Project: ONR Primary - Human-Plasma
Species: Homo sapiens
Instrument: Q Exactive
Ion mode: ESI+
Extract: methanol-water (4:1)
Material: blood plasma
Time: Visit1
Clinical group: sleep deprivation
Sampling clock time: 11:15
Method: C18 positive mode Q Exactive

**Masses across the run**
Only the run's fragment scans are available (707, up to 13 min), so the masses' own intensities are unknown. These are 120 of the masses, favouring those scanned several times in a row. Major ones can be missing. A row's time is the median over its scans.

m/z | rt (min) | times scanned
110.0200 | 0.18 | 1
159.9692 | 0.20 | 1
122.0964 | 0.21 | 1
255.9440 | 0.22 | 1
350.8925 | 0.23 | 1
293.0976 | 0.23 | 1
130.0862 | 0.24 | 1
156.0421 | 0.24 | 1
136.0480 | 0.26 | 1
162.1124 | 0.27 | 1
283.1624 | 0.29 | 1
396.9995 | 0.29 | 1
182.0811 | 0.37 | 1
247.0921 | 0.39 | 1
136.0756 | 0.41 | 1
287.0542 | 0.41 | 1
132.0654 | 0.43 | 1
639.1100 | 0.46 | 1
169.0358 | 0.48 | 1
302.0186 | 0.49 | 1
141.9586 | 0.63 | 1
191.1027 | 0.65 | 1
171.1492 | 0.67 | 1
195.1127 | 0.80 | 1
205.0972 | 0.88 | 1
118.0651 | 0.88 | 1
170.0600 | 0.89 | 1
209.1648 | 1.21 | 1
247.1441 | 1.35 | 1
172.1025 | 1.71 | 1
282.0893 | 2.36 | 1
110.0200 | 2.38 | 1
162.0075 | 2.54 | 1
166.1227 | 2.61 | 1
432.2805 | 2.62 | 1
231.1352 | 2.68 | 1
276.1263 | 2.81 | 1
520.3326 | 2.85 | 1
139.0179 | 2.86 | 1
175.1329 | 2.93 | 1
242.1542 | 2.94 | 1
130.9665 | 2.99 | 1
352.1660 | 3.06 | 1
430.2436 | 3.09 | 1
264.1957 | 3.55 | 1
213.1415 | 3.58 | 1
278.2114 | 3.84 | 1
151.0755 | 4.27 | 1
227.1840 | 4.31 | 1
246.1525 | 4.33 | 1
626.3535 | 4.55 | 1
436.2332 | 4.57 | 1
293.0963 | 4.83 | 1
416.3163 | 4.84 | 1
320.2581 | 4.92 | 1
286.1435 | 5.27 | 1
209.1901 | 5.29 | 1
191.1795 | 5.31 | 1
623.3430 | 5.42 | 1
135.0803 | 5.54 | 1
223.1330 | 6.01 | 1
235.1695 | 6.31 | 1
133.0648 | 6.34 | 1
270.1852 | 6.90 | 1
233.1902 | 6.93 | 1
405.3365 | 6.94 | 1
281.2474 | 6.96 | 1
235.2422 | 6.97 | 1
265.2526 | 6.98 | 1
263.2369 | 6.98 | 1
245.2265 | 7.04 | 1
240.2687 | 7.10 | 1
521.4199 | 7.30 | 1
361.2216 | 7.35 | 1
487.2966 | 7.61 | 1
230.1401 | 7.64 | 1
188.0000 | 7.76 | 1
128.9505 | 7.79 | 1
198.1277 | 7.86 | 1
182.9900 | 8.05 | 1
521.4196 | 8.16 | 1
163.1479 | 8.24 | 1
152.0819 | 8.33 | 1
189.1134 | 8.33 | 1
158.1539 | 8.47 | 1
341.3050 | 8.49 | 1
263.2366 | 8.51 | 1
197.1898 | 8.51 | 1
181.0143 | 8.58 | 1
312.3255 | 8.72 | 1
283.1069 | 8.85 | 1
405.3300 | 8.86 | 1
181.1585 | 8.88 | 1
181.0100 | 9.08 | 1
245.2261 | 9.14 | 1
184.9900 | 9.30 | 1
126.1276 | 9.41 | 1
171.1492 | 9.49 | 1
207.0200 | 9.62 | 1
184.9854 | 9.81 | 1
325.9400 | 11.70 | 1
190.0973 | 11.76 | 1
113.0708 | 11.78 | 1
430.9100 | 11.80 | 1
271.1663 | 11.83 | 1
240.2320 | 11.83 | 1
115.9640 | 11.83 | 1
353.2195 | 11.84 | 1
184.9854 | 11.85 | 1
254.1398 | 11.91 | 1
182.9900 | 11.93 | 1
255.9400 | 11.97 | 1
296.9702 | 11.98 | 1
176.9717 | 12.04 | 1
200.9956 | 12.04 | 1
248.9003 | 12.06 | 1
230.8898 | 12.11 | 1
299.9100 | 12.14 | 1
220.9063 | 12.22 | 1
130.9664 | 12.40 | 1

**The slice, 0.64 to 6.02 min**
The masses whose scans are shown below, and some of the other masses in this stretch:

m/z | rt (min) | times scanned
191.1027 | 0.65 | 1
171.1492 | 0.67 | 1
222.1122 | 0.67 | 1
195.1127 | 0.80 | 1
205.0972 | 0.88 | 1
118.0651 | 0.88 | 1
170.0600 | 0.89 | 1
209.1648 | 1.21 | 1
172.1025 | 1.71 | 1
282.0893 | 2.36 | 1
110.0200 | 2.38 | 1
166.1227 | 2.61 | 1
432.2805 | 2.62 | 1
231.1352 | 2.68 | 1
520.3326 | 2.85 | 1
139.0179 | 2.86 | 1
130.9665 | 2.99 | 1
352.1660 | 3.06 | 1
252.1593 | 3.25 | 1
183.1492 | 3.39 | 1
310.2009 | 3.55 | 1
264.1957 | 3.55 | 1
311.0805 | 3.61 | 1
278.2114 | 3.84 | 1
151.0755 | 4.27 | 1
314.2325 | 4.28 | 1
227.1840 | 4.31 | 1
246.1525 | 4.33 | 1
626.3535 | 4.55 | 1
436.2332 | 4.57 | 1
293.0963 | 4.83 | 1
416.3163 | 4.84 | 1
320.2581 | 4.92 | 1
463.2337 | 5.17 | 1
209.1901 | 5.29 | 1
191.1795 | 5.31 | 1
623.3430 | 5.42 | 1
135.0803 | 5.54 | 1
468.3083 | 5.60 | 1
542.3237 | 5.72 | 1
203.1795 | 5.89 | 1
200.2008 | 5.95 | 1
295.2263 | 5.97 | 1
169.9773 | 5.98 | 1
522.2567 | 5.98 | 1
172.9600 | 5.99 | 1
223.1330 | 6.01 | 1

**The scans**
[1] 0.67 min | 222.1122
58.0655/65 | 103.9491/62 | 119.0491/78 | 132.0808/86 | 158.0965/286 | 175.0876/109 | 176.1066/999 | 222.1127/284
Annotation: Composition C12H16NO3+; not identified further. (p = 0.97)

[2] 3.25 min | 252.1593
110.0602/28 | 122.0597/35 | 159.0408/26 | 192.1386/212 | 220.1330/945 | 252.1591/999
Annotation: Ion C14H22NO3+, likely [M+H]+ of C14H21NO3; structure open. (p = 0.99).
Candidates for C14H21NO3 [M+H]+, with the chance of each:
COC(=O)CCCCCCCc1ccc(O)cn1 (in silico) 0.10
not listed 0.90

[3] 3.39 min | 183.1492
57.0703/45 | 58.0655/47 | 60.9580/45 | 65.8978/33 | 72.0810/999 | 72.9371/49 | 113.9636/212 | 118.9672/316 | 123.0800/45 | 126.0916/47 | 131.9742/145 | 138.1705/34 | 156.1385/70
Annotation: Assigned ions: 156.1385 C9H18NO+, 126.0916 C7H12NO+, 72.0810 C4H10N+, 58.0655 C3H8N+. Composition C10H19N2O+; not identified further. (p = 1.00)

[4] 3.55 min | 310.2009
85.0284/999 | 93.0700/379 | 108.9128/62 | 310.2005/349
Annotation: Composition C17H28NO4+; not identified further. (p = 0.94) Class: Fatty Acyls.

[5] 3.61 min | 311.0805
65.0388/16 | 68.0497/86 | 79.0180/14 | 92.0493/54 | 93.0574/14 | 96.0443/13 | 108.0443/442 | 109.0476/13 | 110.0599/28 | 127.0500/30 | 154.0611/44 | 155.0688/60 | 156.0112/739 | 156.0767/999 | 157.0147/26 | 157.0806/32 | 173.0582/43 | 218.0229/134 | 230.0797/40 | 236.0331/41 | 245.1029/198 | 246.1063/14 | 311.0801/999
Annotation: [M+H]+ of Sulfadimethoxine (C12H14N4O4S); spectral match. COc1cc(NS(=O)(=O)c2ccc(N)cc2)nc(OC)n1 Could also be Sulfadoxine (COc1ncnc(NS(=O)(=O)c2ccc(N)cc2)c1OC). (Benzenoids > Benzene and substituted derivatives)

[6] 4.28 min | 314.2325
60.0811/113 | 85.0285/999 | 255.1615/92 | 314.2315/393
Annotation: Assigned ions: 85.0285 C4H5O2+, 60.0811 C3H10N+. Composition C17H32NO4+; not identified further. (p = 1.00) Class: Fatty Acyls.

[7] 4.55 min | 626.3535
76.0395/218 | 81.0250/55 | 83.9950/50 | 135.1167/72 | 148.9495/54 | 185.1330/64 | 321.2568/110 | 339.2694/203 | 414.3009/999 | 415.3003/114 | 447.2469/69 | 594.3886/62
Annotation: Peaks explained: 415.3003 C30H39O+, 414.3009 C26H40NO3+, 321.2568 C24H33+, 76.0395 C2H6NO2+. Ion C32H52NO11+, likely [M+H]+ of C32H51NO11; structure open. (p = 0.92). Class: Steroids and steroid derivatives.
Candidates for C32H51NO11 [M+H]+, with the chance of each:
Glycochenodeoxycholic acid 3-glucuronide, CC(CCC(=O)NCC(=O)O)C1CCC2C3C(O)CC4CC(OC5OC(C(=O)O)C(O)C(O)C5O)CCC4(C)C3CCC12C 0.24
CC(CCC(=O)NCC(=O)O)C1CCC2C3CCC4CC(OC5OC(C(=O)O)C(O)C(O)C5O)CCC4(C)C3CC(O)C12C (in silico) 0.11
not listed 0.65

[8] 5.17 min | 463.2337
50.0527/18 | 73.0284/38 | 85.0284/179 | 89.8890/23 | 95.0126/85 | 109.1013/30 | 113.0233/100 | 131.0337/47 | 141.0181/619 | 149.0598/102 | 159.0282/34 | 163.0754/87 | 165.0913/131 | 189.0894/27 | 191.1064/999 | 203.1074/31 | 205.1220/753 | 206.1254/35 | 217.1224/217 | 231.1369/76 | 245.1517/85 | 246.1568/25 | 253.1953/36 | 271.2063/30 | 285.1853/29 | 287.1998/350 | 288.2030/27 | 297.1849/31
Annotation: Composition C25H35O8+; not identified further. (p = 0.98)

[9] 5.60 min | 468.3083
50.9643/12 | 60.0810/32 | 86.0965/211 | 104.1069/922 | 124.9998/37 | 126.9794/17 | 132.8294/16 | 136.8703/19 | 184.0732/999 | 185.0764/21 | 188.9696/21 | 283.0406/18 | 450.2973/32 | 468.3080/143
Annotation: Fragments are those of a lysophosphatidylcholine. Mass fits LPC 14:0, C22H46NO7P, as [M+H]+.

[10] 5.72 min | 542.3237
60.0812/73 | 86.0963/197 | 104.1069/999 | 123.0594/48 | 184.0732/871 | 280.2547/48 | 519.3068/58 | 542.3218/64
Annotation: lysophosphatidylcholine; LPC 20:5; C28H48NO7P; [M+H]+. Double-bond position and branching are not determined.

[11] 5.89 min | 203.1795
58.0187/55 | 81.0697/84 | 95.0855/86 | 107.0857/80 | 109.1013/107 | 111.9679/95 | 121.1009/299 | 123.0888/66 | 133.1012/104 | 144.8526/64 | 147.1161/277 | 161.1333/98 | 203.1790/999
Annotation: Assigned ions: 161.1333 C12H17+, 147.1161 C11H15+, 133.1012 C10H13+, 121.1009 C9H13+, 109.1013 C8H13+, 95.0855 C7H11+. Composition C15H23+; not identified further. (p = 1.00)

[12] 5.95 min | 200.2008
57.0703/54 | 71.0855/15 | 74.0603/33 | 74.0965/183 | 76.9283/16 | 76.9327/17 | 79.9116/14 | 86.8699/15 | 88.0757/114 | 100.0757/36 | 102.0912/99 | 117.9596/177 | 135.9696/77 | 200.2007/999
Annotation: Ion C12H26NO+, likely [M+H]+ of C12H25NO; structure open. (p = 1.00). Class: Fatty Acyls.
Candidates for C12H25NO [M+H]+, with the chance of each:
N,N-diethyloctanamide, CCCCCCCC(=O)N(CC)CC 0.09
Dodecanamide, CCCCCCCCCCCC(N)=O 0.07
not listed 0.84

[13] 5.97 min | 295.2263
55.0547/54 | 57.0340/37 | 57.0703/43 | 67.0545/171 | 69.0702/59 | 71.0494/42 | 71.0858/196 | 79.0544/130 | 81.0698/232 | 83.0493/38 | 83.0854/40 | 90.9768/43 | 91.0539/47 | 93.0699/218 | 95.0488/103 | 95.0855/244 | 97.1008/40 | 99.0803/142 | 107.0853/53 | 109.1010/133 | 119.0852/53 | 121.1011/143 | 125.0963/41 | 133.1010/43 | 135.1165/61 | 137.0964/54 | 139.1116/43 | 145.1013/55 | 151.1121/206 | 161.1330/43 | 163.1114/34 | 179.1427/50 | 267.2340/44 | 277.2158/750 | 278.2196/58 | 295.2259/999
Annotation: Composition C18H31O3+; not identified further. (p = 1.00)

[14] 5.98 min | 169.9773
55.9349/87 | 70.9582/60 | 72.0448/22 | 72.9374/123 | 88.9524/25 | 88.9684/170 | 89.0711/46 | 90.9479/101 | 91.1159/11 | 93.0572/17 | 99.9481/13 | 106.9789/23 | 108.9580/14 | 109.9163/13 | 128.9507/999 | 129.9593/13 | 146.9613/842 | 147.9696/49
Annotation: Reads as inorganic or metal-containing ion. (p = 0.80)

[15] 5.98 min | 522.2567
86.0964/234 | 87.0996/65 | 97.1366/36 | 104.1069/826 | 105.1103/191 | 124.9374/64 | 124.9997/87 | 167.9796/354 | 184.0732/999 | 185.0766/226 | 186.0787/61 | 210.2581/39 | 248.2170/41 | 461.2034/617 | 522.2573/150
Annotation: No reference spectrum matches. Formula: undetermined. Fragments with one fitting formula: 104.1069 C5H14NO+, 86.0964 C5H12N+. Possible markers: 104.1069 (choline).

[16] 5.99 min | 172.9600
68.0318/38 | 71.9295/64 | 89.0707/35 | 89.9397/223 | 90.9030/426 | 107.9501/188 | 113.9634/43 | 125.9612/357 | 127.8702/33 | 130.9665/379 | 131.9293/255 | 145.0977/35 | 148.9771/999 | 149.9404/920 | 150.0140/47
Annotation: Reads as inorganic or metal-containing ion. (p = 0.80)

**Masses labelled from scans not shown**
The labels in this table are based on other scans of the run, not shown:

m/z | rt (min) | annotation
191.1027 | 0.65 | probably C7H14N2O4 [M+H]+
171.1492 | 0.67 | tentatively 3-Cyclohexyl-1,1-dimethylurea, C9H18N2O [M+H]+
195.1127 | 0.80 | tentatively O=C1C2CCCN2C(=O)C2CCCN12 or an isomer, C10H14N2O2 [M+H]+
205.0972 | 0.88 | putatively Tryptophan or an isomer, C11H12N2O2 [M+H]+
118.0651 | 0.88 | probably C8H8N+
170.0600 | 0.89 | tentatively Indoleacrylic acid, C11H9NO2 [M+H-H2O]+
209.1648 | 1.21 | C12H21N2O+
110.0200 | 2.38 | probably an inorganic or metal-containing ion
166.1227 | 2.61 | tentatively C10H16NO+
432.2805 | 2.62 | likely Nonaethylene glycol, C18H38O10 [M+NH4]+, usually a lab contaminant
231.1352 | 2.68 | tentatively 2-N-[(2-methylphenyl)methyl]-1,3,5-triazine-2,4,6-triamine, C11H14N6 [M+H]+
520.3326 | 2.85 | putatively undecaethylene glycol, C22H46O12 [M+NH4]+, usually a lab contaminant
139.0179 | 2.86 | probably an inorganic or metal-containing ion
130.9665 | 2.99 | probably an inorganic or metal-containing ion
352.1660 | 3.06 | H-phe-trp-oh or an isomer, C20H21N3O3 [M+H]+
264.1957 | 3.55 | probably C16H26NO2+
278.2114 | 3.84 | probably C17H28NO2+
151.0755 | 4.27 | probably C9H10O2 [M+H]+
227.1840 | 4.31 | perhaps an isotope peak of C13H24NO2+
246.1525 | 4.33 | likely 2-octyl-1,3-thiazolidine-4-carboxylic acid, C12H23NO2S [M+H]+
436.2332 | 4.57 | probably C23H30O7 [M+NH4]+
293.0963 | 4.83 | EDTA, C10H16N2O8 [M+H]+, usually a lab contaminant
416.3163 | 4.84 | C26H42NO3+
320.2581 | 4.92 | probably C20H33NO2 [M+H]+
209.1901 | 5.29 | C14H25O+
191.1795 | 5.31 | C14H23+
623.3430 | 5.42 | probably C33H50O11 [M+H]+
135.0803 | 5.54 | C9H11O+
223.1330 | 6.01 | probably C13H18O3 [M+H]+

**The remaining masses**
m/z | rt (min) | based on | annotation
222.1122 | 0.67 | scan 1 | C12H16NO3+
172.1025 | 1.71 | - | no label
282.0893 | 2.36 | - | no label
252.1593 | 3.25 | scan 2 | probably C14H21NO3 [M+H]+
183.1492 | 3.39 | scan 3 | C10H19N2O+
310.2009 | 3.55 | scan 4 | C17H28NO4+
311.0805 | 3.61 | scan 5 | putatively Sulfadimethoxine or an isomer, C12H14N4O4S [M+H]+, often an added standard
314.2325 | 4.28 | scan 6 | C17H32NO4+
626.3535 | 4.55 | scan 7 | probably C32H51NO11 [M+H]+
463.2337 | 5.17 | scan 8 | C25H35O8+
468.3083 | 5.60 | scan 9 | LPC 14:0, C22H46NO7P [M+H]+
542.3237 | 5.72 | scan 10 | LPC 20:5, C28H48NO7P [M+H]+
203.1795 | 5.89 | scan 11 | C15H23+
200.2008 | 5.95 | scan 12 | probably C12H25NO [M+H]+
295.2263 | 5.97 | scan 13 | C18H31O3+
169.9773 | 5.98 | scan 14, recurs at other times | probably an inorganic or metal-containing ion (perhaps background, or a peak's tail)
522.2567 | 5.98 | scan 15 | no label
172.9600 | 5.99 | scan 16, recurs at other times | probably an inorganic or metal-containing ion (perhaps background, or a peak's tail)